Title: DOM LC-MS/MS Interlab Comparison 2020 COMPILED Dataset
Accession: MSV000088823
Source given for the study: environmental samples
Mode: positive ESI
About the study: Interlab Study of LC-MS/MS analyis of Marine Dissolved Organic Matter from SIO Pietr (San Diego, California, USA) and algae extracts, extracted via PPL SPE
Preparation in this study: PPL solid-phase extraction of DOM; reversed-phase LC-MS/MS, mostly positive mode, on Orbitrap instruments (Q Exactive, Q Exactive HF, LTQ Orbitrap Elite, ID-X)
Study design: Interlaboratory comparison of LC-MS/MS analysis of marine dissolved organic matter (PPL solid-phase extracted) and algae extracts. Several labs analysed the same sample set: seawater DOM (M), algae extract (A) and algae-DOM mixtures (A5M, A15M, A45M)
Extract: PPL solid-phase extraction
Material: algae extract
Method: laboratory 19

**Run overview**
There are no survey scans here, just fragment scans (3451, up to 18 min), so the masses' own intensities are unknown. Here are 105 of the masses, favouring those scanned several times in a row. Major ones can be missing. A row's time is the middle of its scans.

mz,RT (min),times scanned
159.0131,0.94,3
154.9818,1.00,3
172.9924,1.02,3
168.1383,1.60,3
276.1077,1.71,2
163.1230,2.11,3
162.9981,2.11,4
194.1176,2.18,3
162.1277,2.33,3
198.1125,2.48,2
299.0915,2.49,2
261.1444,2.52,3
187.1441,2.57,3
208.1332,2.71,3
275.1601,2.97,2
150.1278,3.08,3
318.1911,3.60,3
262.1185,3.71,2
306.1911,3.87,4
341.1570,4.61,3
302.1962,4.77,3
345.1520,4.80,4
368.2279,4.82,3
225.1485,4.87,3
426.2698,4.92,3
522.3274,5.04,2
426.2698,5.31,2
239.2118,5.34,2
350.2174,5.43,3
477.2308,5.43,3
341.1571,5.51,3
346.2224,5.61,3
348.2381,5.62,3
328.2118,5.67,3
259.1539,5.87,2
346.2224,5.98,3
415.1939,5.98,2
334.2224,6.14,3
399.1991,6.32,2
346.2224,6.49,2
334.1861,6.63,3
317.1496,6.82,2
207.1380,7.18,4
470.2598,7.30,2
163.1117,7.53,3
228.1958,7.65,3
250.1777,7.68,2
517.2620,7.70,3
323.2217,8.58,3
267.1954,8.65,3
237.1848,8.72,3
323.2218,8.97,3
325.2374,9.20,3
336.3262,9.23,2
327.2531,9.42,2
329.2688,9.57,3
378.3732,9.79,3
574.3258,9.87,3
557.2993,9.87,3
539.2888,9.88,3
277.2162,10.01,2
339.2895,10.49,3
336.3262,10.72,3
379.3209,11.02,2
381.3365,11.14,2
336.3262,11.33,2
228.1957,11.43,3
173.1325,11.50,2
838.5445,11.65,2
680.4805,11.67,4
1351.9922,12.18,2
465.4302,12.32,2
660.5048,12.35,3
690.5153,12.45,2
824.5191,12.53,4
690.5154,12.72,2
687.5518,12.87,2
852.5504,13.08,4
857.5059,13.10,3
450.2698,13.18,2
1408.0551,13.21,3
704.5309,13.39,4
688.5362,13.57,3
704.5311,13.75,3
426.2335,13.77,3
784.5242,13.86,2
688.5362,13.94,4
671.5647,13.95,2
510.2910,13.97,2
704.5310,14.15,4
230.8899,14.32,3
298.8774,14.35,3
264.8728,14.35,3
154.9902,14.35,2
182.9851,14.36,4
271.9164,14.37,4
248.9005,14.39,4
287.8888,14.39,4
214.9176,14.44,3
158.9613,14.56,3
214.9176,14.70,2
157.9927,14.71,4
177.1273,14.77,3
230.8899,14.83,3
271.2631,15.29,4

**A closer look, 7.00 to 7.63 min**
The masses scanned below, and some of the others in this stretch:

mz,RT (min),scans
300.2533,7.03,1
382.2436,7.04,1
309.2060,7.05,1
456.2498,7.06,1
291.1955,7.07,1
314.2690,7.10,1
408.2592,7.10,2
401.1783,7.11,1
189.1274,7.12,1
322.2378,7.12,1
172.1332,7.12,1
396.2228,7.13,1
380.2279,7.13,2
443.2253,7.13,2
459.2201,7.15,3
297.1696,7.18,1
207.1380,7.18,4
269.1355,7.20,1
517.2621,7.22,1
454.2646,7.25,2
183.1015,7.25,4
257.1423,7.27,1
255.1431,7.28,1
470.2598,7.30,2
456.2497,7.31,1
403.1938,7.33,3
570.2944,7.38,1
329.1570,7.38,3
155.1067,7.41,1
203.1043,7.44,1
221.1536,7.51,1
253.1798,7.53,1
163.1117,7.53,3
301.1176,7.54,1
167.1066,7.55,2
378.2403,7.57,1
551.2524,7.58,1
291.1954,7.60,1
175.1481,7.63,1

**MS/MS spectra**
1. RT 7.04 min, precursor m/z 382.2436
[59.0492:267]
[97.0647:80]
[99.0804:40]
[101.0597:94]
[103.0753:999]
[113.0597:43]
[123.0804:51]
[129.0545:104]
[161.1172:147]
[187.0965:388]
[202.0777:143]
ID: Likely formula C17H32O8 ([M+NH4]+, ion C17H36NO8+). Confidence 0.90.
Peak assignments:
- 59.0492: C3H7O+
- 97.0647: C6H9O+
- 99.0804: C6H11O+
- 101.0597: C5H9O2+
- 103.0753: C5H11O2+
- 113.0597: C6H9O2+
- 129.0545: C6H9O3+
- 161.1172: C8H17O3+
- 187.0965: C9H15O4+

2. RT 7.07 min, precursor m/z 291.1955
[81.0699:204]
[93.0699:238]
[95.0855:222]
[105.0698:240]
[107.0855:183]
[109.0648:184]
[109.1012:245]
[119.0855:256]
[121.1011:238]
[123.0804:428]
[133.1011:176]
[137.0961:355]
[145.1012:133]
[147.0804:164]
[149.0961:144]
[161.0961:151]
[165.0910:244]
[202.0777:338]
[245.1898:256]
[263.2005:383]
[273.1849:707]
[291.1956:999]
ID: Level 3: related to the [M+H]+ ion of Isopetasol, CC(C)=C1CC2(C)C(=CC1=O)CCC(O)C2C, with +C3H4O (+56.0262 Da). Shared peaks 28, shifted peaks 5. Likely C18H26O3, observed as [M+H]+. The scaffold is a hypothesis.
Peak assignments:
- 81.0699: C6H9+
- 93.0699: C7H9+ loss of C11H18O3
- 95.0855: C7H11+ loss of C11H16O3
- 105.0698: C8H9+ loss of C10H18O3
- 107.0855: C8H11+ loss of C10H16O3
- 109.0648: C7H9O+ loss of C11H18O2
- 109.1012: C8H13+ loss of C10H14O3
- 119.0855: C9H11+ loss of C9H16O3
- 133.1011: C10H13+ loss of C8H14O3
- 145.1012: C11H13+ loss of C7H14O3
- 147.0804: C10H11O+ loss of C8H16O2
- 149.0961: C10H13O+ loss of C8H14O2
- 161.0961: C11H13O+ loss of C7H14O2
- 165.0910: C10H13O2+ loss of C8H14O
- 245.1898: C17H25O+ loss of CH2O2
- 273.1849: C18H25O2+ loss of H2O
- 291.1956: precursor

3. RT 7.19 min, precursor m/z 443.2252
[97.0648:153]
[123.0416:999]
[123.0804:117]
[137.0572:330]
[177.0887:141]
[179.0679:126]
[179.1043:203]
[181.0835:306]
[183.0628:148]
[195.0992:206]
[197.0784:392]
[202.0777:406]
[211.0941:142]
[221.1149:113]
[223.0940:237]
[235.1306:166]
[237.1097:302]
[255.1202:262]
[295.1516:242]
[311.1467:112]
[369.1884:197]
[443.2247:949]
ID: Likely formula C20H36O9 ([M+Na]+, ion C20H36NaO9+). Confidence 0.73.
Peak assignments:
- 97.0648: C6H9O+
- 123.0416: C5H8NaO2+
- 137.0572: C6H10NaO2+
- 177.0887: C9H14NaO2+
- 179.0679: C8H12NaO3+
- 179.1043: C9H16NaO2+
- 181.0835: C8H14NaO3+
- 183.0628: C7H12NaO4+
- 195.0992: C9H16NaO3+
- 197.0784: C8H14NaO4+
- 211.0941: C9H16NaO4+
- 221.1149: C11H18NaO3+
- 223.0940: C10H16NaO4+
- 235.1306: C12H20NaO3+
- 237.1097: C11H18NaO4+
- 255.1202: C11H20NaO5+ loss of C9H16O4
- 295.1516: C14H24NaO5+ loss of C6H12O4
- 311.1467: C14H24NaO6+ loss of C6H12O3
- 369.1884: C17H30NaO7+ loss of C3H6O2
- 443.2247: precursor

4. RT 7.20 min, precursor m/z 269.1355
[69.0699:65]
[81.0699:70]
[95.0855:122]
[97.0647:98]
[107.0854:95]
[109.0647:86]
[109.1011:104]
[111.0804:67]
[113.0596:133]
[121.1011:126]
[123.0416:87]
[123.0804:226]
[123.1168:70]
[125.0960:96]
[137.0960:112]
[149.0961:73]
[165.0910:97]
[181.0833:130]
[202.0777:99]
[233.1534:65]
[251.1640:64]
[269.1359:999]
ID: Best ion formula, uncertain: C12H22NaO5+. Another ion of the same compound would help confirm this. Confidence 0.86.
Peak assignments:
- 69.0699: C5H9+
- 81.0699: C6H9+ loss of C6H13NaO5
- 95.0855: C7H11+ loss of C5H11NaO5
- 97.0647: C6H9O+ loss of C6H13NaO4
- 107.0854: C8H11+
- 109.0647: C7H9O+
- 109.1011: C8H13+ loss of C4H9NaO5
- 111.0804: C7H11O+ loss of C5H11NaO4
- 113.0596: C6H9O2+ loss of C6H13NaO3
- 123.0416: C5H8NaO2+ loss of C7H14O3
- 149.0961: C10H13O+
- 165.0910: C10H13O2+
- 181.0833: C8H14NaO3+ loss of C4H8O2
- 269.1359: precursor

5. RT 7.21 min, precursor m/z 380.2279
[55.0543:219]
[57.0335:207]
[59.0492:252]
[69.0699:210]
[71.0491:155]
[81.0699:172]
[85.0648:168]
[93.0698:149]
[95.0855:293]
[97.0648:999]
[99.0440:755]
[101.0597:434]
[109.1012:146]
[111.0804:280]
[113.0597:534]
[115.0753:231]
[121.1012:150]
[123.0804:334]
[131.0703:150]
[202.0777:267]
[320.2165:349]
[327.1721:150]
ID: Likely formula C17H30O8 ([M+NH4]+, ion C17H34NO8+). Confidence 0.96.
Peak assignments:
- 55.0543: C4H7+
- 57.0335: C3H5O+
- 59.0492: C3H7O+
- 69.0699: C5H9+
- 71.0491: C4H7O+
- 81.0699: C6H9+
- 85.0648: C5H9O+
- 93.0698: C7H9+
- 95.0855: C7H11+
- 97.0648: C6H9O+
- 99.0440: C5H7O2+
- 101.0597: C5H9O2+
- 109.1012: C8H13+
- 111.0804: C7H11O+
- 113.0597: C6H9O2+
- 115.0753: C6H11O2+
- 131.0703: C6H11O3+

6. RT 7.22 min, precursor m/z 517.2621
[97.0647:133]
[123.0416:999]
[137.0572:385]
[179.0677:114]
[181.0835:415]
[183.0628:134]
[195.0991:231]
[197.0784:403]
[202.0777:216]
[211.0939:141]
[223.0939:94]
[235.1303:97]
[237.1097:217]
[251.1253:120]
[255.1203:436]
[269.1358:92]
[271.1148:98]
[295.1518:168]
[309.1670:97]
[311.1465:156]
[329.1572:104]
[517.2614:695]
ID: Small ions: 97.0647 C6H9O+. Candidate ion formulas, none certain: C23H42NaO11+, score 0.34. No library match.

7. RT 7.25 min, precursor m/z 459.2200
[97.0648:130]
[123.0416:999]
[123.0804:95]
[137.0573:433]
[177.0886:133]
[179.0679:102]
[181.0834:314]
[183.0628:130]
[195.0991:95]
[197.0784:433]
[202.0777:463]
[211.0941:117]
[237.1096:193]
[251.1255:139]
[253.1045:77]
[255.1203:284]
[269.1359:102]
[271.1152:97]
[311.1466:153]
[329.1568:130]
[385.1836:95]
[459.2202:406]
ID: Likely formula C20H36O10 ([M+Na]+, ion C20H36NaO10+). Confidence 0.75.
Peak assignments:
- 97.0648: C6H9O+
- 123.0416: C5H8NaO2+
- 137.0573: C6H10NaO2+
- 177.0886: C9H14NaO2+
- 179.0679: C8H12NaO3+
- 181.0834: C8H14NaO3+
- 183.0628: C7H12NaO4+
- 195.0991: C9H16NaO3+
- 197.0784: C8H14NaO4+
- 211.0941: C9H16NaO4+
- 237.1096: C11H18NaO4+
- 251.1255: C12H20NaO4+
- 253.1045: C11H18NaO5+
- 255.1203: C11H20NaO5+
- 269.1359: C12H22NaO5+ loss of C8H14O5
- 271.1152: C11H20NaO6+ loss of C9H16O4
- 311.1466: C14H24NaO6+ loss of C6H12O4
- 329.1568: C14H26NaO7+ loss of C6H10O3
- 385.1836: C17H30NaO8+ loss of C3H6O2
- 459.2202: precursor

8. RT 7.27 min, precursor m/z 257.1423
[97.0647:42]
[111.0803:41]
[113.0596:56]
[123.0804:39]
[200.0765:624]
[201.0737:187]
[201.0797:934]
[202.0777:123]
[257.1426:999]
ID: Neutral losses: C4H8 to 201.0797. No confident formula. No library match.

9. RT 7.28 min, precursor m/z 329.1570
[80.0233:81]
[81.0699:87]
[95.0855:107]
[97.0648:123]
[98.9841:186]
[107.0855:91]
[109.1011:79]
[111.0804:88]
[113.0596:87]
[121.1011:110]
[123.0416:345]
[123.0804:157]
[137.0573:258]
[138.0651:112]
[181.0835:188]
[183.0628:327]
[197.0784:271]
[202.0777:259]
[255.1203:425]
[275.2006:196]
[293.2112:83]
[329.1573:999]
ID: Likely formula C14H26O7 ([M+Na]+, ion C14H26NaO7+). Confidence 0.79.
Peak assignments:
- 81.0699: C6H9+
- 95.0855: C7H11+
- 97.0648: C6H9O+
- 107.0855: C8H11+
- 109.1011: C8H13+
- 111.0804: C7H11O+
- 113.0596: C6H9O2+
- 123.0416: C5H8NaO2+
- 137.0573: C6H10NaO2+ loss of C8H16O5
- 181.0835: C8H14NaO3+ loss of C6H12O4
- 183.0628: C7H12NaO4+ loss of C7H14O3
- 197.0784: C8H14NaO4+ loss of C6H12O3
- 255.1203: C11H20NaO5+ loss of C3H6O2
- 329.1573: precursor

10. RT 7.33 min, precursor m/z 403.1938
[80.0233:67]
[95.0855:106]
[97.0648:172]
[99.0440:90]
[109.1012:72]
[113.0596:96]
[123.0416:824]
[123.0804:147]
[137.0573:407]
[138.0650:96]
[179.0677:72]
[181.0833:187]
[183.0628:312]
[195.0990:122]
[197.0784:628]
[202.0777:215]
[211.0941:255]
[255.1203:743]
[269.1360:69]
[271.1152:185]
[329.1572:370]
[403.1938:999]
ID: Best ion formula, uncertain: C17H32NaO9+. Confidence 0.64.
Peak assignments:
- 95.0855: C7H11+
- 97.0648: C6H9O+
- 99.0440: C5H7O2+
- 109.1012: C8H13+
- 113.0596: C6H9O2+
- 123.0416: C5H8NaO2+
- 137.0573: C6H10NaO2+
- 179.0677: C8H12NaO3+
- 181.0833: C8H14NaO3+
- 183.0628: C7H12NaO4+
- 195.0990: C9H16NaO3+
- 197.0784: C8H14NaO4+
- 211.0941: C9H16NaO4+ loss of C8H16O5
- 255.1203: C11H20NaO5+ loss of C6H12O4
- 269.1360: C12H22NaO5+ loss of C5H10O4
- 271.1152: C11H20NaO6+ loss of C6H12O3
- 329.1572: C14H26NaO7+ loss of C3H6O2
- 403.1938: precursor

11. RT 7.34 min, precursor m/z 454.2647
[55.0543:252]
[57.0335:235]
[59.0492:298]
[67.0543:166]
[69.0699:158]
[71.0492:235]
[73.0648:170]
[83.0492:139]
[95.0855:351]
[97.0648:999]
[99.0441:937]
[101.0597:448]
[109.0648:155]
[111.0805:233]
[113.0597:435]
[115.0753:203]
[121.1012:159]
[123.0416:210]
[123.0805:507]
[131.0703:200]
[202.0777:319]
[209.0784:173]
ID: Likely formula C20H36O10 ([M+NH4]+, ion C20H40NO10+). Confidence 0.85.
Peak assignments:
- 55.0543: C4H7+
- 57.0335: C3H5O+
- 59.0492: C3H7O+
- 67.0543: C5H7+
- 69.0699: C5H9+
- 71.0492: C4H7O+
- 73.0648: C4H9O+
- 83.0492: C5H7O+
- 95.0855: C7H11+
- 97.0648: C6H9O+
- 99.0441: C5H7O2+
- 101.0597: C5H9O2+
- 109.0648: C7H9O+
- 111.0805: C7H11O+
- 113.0597: C6H9O2+
- 115.0753: C6H11O2+
- 131.0703: C6H11O3+

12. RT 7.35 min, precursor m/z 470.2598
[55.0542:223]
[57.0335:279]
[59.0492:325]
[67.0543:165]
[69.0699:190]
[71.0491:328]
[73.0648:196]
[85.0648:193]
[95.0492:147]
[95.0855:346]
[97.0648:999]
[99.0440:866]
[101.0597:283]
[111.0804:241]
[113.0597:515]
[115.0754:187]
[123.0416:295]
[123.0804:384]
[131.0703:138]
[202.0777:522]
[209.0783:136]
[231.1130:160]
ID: Likely formula C20H36O11 ([M+NH4]+, ion C20H40NO11+). Confidence 0.87.
Peak assignments:
- 55.0542: C4H7+
- 57.0335: C3H5O+
- 59.0492: C3H7O+
- 67.0543: C5H7+
- 69.0699: C5H9+
- 71.0491: C4H7O+
- 73.0648: C4H9O+
- 85.0648: C5H9O+
- 95.0492: C6H7O+
- 95.0855: C7H11+
- 97.0648: C6H9O+
- 99.0440: C5H7O2+
- 101.0597: C5H9O2+
- 111.0804: C7H11O+
- 113.0597: C6H9O2+
- 115.0754: C6H11O2+
- 131.0703: C6H11O3+

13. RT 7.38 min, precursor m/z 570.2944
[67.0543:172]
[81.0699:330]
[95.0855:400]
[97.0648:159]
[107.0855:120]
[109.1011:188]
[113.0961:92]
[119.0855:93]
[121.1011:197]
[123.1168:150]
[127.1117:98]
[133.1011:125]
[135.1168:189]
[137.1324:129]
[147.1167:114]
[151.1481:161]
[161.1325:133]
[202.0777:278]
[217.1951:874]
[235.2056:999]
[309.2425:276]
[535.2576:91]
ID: Likely formula C25H44O11S ([M+NH4]+, ion C25H48NO11S+). Confidence 0.86.
Peak assignments:
- 67.0543: C5H7+
- 81.0699: C6H9+
- 95.0855: C7H11+
- 97.0648: C6H9O+
- 107.0855: C8H11+
- 109.1011: C8H13+
- 113.0961: C7H13O+
- 119.0855: C9H11+
- 127.1117: C8H15O+
- 133.1011: C10H13+
- 135.1168: C10H15+
- 137.1324: C10H17+
- 147.1167: C11H15+
- 151.1481: C11H19+
- 161.1325: C12H17+
- 217.1951: C16H25+
- 235.2056: C16H27O+
- 309.2425: C19H33O3+
- 535.2576: C25H43O10S+ loss of H2O + NH3

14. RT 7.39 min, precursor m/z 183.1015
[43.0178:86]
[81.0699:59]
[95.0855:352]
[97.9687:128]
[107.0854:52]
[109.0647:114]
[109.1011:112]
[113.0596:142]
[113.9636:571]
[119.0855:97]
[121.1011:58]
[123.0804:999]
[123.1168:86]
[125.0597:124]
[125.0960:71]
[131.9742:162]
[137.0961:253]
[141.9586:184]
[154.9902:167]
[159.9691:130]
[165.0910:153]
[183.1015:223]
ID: Likely formula C10H14O3 ([M+H]+, ion C10H15O3+). Confidence 0.85.
Peak assignments:
- 43.0178: C2H3O+ loss of C8H12O2
- 81.0699: C6H9+ loss of C4H6O3
- 95.0855: C7H11+ loss of C3H4O3
- 107.0854: C8H11+ loss of C2H4O3
- 109.0647: C7H9O+ loss of C3H6O2
- 109.1011: C8H13+ loss of C2H2O3
- 113.0596: C6H9O2+ loss of C4H6O
- 119.0855: C9H11+ loss of CH2O2 + H2O
- 125.0597: C7H9O2+ loss of C3H6O
- 165.0910: C10H13O2+ loss of H2O
- 183.1015: precursor

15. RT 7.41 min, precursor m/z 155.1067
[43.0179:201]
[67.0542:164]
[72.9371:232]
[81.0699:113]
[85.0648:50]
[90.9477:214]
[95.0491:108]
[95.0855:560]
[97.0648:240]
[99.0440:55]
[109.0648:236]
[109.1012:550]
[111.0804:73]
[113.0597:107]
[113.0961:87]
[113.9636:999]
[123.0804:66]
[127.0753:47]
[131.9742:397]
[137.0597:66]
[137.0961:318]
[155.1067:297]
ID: Likely formula C9H14O2 ([M+H]+, ion C9H15O2+). Confidence 0.83.
Peak assignments:
- 43.0179: C2H3O+ loss of C7H12O
- 67.0542: C5H7+ loss of C4H8O2
- 81.0699: C6H9+ loss of C3H6O2
- 85.0648: C5H9O+ loss of C4H6O
- 95.0491: C6H7O+ loss of C3H8O
- 95.0855: C7H11+ loss of C2H4O2
- 97.0648: C6H9O+ loss of C3H6O
- 99.0440: C5H7O2+ loss of C4H8
- 109.0648: C7H9O+ loss of C2H6O
- 109.1012: C8H13+ loss of CH2O2
- 111.0804: C7H11O+ loss of C2H4O
- 113.0597: C6H9O2+ loss of C3H6
- 113.0961: C7H13O+ loss of C2H2O
- 127.0753: C7H11O2+ loss of C2H4
- 155.1067: precursor
Possible structures for C9H14O2 [M+H]+ (probability):
- 4-Oxo-2-nonenal, CCCCCC(=O)C=CC=O (10%)
- 5-pentyl-3H-furan-2-one, CCCCCC1=CCC(=O)O1 (10%)
- 2-propan-2-ylcyclohexane-1,4-dione, CC(C)C1CC(=O)CCC1=O (3%)
- not listed (77%)

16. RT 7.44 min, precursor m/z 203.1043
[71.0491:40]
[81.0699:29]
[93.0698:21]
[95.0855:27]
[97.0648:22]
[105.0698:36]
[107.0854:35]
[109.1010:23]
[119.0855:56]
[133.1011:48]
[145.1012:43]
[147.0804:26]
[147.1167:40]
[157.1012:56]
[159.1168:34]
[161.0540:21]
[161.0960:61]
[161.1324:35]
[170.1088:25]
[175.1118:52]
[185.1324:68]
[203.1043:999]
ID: Ion formula C11H16NaO2+; adduct and structure open. Another ion of the same compound would help confirm this. Confidence 0.98.
Peak assignments:
- 71.0491: C4H7O+ loss of C7H9NaO
- 81.0699: C6H9+ loss of C5H7NaO2
- 93.0698: C7H9+ loss of C4H7NaO2
- 95.0855: C7H11+ loss of C4H5NaO2
- 97.0648: C6H9O+ loss of C5H7NaO
- 105.0698: C8H9+ loss of C3H7NaO2
- 107.0854: C8H11+ loss of C3H5NaO2
- 109.1010: C8H13+ loss of C3H3NaO2
- 119.0855: C9H11+ loss of C2H5NaO2
- 133.1011: C10H13+ loss of CH3NaO2
- 145.1012: C11H13+
- 147.0804: C10H11O+
- 161.0960: C11H13O+
- 203.1043: precursor

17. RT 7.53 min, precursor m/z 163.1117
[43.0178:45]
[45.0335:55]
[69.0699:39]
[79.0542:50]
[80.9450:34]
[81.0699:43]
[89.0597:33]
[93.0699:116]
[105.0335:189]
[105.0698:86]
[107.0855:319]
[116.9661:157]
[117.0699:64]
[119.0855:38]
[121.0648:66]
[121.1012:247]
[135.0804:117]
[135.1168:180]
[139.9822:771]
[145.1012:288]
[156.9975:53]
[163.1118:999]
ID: Best ion formula, uncertain: C11H15O+. Confidence 0.84.
Peak assignments:
- 43.0178: C2H3O+ loss of C9H12
- 45.0335: C2H5O+ loss of C9H10
- 69.0699: C5H9+ loss of C6H6O
- 79.0542: C6H7+ loss of C5H8O
- 81.0699: C6H9+ loss of C5H6O
- 93.0699: C7H9+ loss of C4H6O
- 105.0335: C7H5O+ loss of C4H10
- 105.0698: C8H9+ loss of C3H6O
- 107.0855: C8H11+ loss of C3H4O
- 117.0699: C9H9+ loss of C2H6O
- 119.0855: C9H11+ loss of C2H4O
- 121.0648: C8H9O+ loss of C3H6
- 135.0804: C9H11O+ loss of C2H4
- 135.1168: C10H15+ loss of CO
- 145.1012: C11H13+ loss of H2O
- 163.1118: precursor

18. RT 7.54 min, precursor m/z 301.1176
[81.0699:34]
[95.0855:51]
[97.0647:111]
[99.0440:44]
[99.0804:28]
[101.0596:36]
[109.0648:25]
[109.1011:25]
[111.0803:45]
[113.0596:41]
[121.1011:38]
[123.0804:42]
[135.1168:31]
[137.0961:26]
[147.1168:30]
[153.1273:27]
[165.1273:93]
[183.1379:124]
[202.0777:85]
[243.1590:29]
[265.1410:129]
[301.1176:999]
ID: Likely formula C13H23ClO4 ([M+Na]+, ion C13H23ClNaO4+). Confidence 0.90.
Peak assignments:
- 81.0699: C6H9+
- 95.0855: C7H11+
- 97.0647: C6H9O+
- 99.0440: C5H7O2+
- 99.0804: C6H11O+
- 101.0596: C5H9O2+
- 109.0648: C7H9O+
- 109.1011: C8H13+ loss of C5H10ClNaO4
- 111.0803: C7H11O+ loss of C6H12ClNaO3
- 113.0596: C6H9O2+ loss of C7H14ClNaO2
- 135.1168: C10H15+
- 147.1168: C11H15+
- 153.1273: C10H17O+ loss of C3H6ClNaO3
- 165.1273: C11H17O+
- 183.1379: C11H19O2+ loss of C2H4ClNaO2
- 243.1590: C13H23O4+ loss of ClNa
- 265.1410: C13H22NaO4+ loss of HCl
- 301.1176: precursor

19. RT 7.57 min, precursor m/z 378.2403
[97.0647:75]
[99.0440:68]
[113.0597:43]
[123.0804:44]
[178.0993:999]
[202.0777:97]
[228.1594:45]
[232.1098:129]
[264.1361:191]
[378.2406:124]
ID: A weak lead: SPBP 18:2;O2, C18H36NO5P, [M+H]+. The call may need more than this one scan. Confidence 0.55.
Peak assignments:
- 97.0647: C6H9O+
- 99.0440: C5H7O2+
- 113.0597: C6H9O2+
- 232.1098: C10H19NO3P+ loss of C8H18O2
- 264.1361: C11H23NO4P+ loss of C7H14O
- 378.2406: precursor

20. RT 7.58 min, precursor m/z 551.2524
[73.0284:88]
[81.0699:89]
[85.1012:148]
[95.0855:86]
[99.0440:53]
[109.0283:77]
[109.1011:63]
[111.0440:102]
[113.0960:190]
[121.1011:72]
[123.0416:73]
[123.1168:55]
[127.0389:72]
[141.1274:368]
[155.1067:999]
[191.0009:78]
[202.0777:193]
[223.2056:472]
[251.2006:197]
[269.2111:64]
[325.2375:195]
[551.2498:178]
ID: Small ions: 155.1067 C9H15O2+, 141.1274 C9H17O+, 127.0389 C6H7O3+, 113.0960 C7H13O+, 111.0440 C6H7O2+, 109.1011 C8H13+, 109.0283 C6H5O2+, 99.0440 C5H7O2+, 95.0855 C7H11+, 85.1012 C6H13+, 81.0699 C6H9+, 73.0284 C3H5O2+. Candidate ion formulas, none certain: C25H43O11S+, score 0.11. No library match.

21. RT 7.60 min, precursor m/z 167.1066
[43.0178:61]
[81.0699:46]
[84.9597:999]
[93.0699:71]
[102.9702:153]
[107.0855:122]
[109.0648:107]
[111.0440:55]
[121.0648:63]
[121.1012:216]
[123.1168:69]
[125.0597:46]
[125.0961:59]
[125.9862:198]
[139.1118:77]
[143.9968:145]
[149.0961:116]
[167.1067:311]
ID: Likely formula C10H14O2 ([M+H]+, ion C10H15O2+). Much of the strong signal is not assigned to this ion.

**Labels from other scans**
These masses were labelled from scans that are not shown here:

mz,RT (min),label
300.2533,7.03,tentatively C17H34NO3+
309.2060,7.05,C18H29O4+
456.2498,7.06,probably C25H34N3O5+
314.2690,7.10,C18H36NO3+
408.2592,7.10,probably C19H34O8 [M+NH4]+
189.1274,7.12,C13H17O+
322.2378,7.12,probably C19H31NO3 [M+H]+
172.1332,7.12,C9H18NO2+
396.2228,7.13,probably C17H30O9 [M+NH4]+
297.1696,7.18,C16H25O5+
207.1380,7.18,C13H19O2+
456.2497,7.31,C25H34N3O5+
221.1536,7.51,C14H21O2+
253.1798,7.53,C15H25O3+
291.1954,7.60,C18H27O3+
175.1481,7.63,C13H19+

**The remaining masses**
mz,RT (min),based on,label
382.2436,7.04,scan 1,probably C17H32O8 [M+NH4]+
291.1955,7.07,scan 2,probably C18H26O3 [M+H]+
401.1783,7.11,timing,probably [M+Na]+ of the molecule that gives 396.2228 (C17H30O9)
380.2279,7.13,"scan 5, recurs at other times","probably C17H30O8 [M+NH4]+ (perhaps background, or a peak's tail)"
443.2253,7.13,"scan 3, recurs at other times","probably C20H36O9 [M+Na]+ (perhaps background, or a peak's tail)"
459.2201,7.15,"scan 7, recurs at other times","probably C20H36O10 [M+Na]+ (perhaps background, or a peak's tail)"
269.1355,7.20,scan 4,tentatively C12H22NaO5+
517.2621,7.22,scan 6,not assigned
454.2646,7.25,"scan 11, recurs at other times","probably C20H36O10 [M+NH4]+ (perhaps background, or a peak's tail)"
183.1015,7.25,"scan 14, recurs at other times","probably C10H14O3 [M+H]+ (perhaps background, or a peak's tail)"
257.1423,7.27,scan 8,not assigned
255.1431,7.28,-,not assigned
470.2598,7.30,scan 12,probably C20H36O11 [M+NH4]+
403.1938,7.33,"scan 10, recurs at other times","tentatively C17H32NaO9+ (perhaps background, or a peak's tail)"
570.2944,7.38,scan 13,probably C25H44O11S [M+NH4]+
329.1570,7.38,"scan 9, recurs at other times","probably C14H26O7 [M+Na]+ (perhaps background, or a peak's tail)"
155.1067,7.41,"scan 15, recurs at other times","probably C9H14O2 [M+H]+ (perhaps background, or a peak's tail)"
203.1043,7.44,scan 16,probably C11H16NaO2+
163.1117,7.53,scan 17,tentatively C11H15O+
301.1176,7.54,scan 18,probably C13H23ClO4 [M+Na]+
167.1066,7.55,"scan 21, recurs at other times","probably C10H14O2 [M+H]+ (the spectrum may be mixed) (perhaps background, or a peak's tail)"
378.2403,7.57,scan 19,"tentatively SPBP 18:2;O2, C18H36NO5P [M+H]+"
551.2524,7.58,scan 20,not assigned

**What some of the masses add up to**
- At 7.13 min, 2 masses probably come from one molecule, C17H30O9: 396.2228 [M+NH4]+ and 401.1783 [M+Na]+.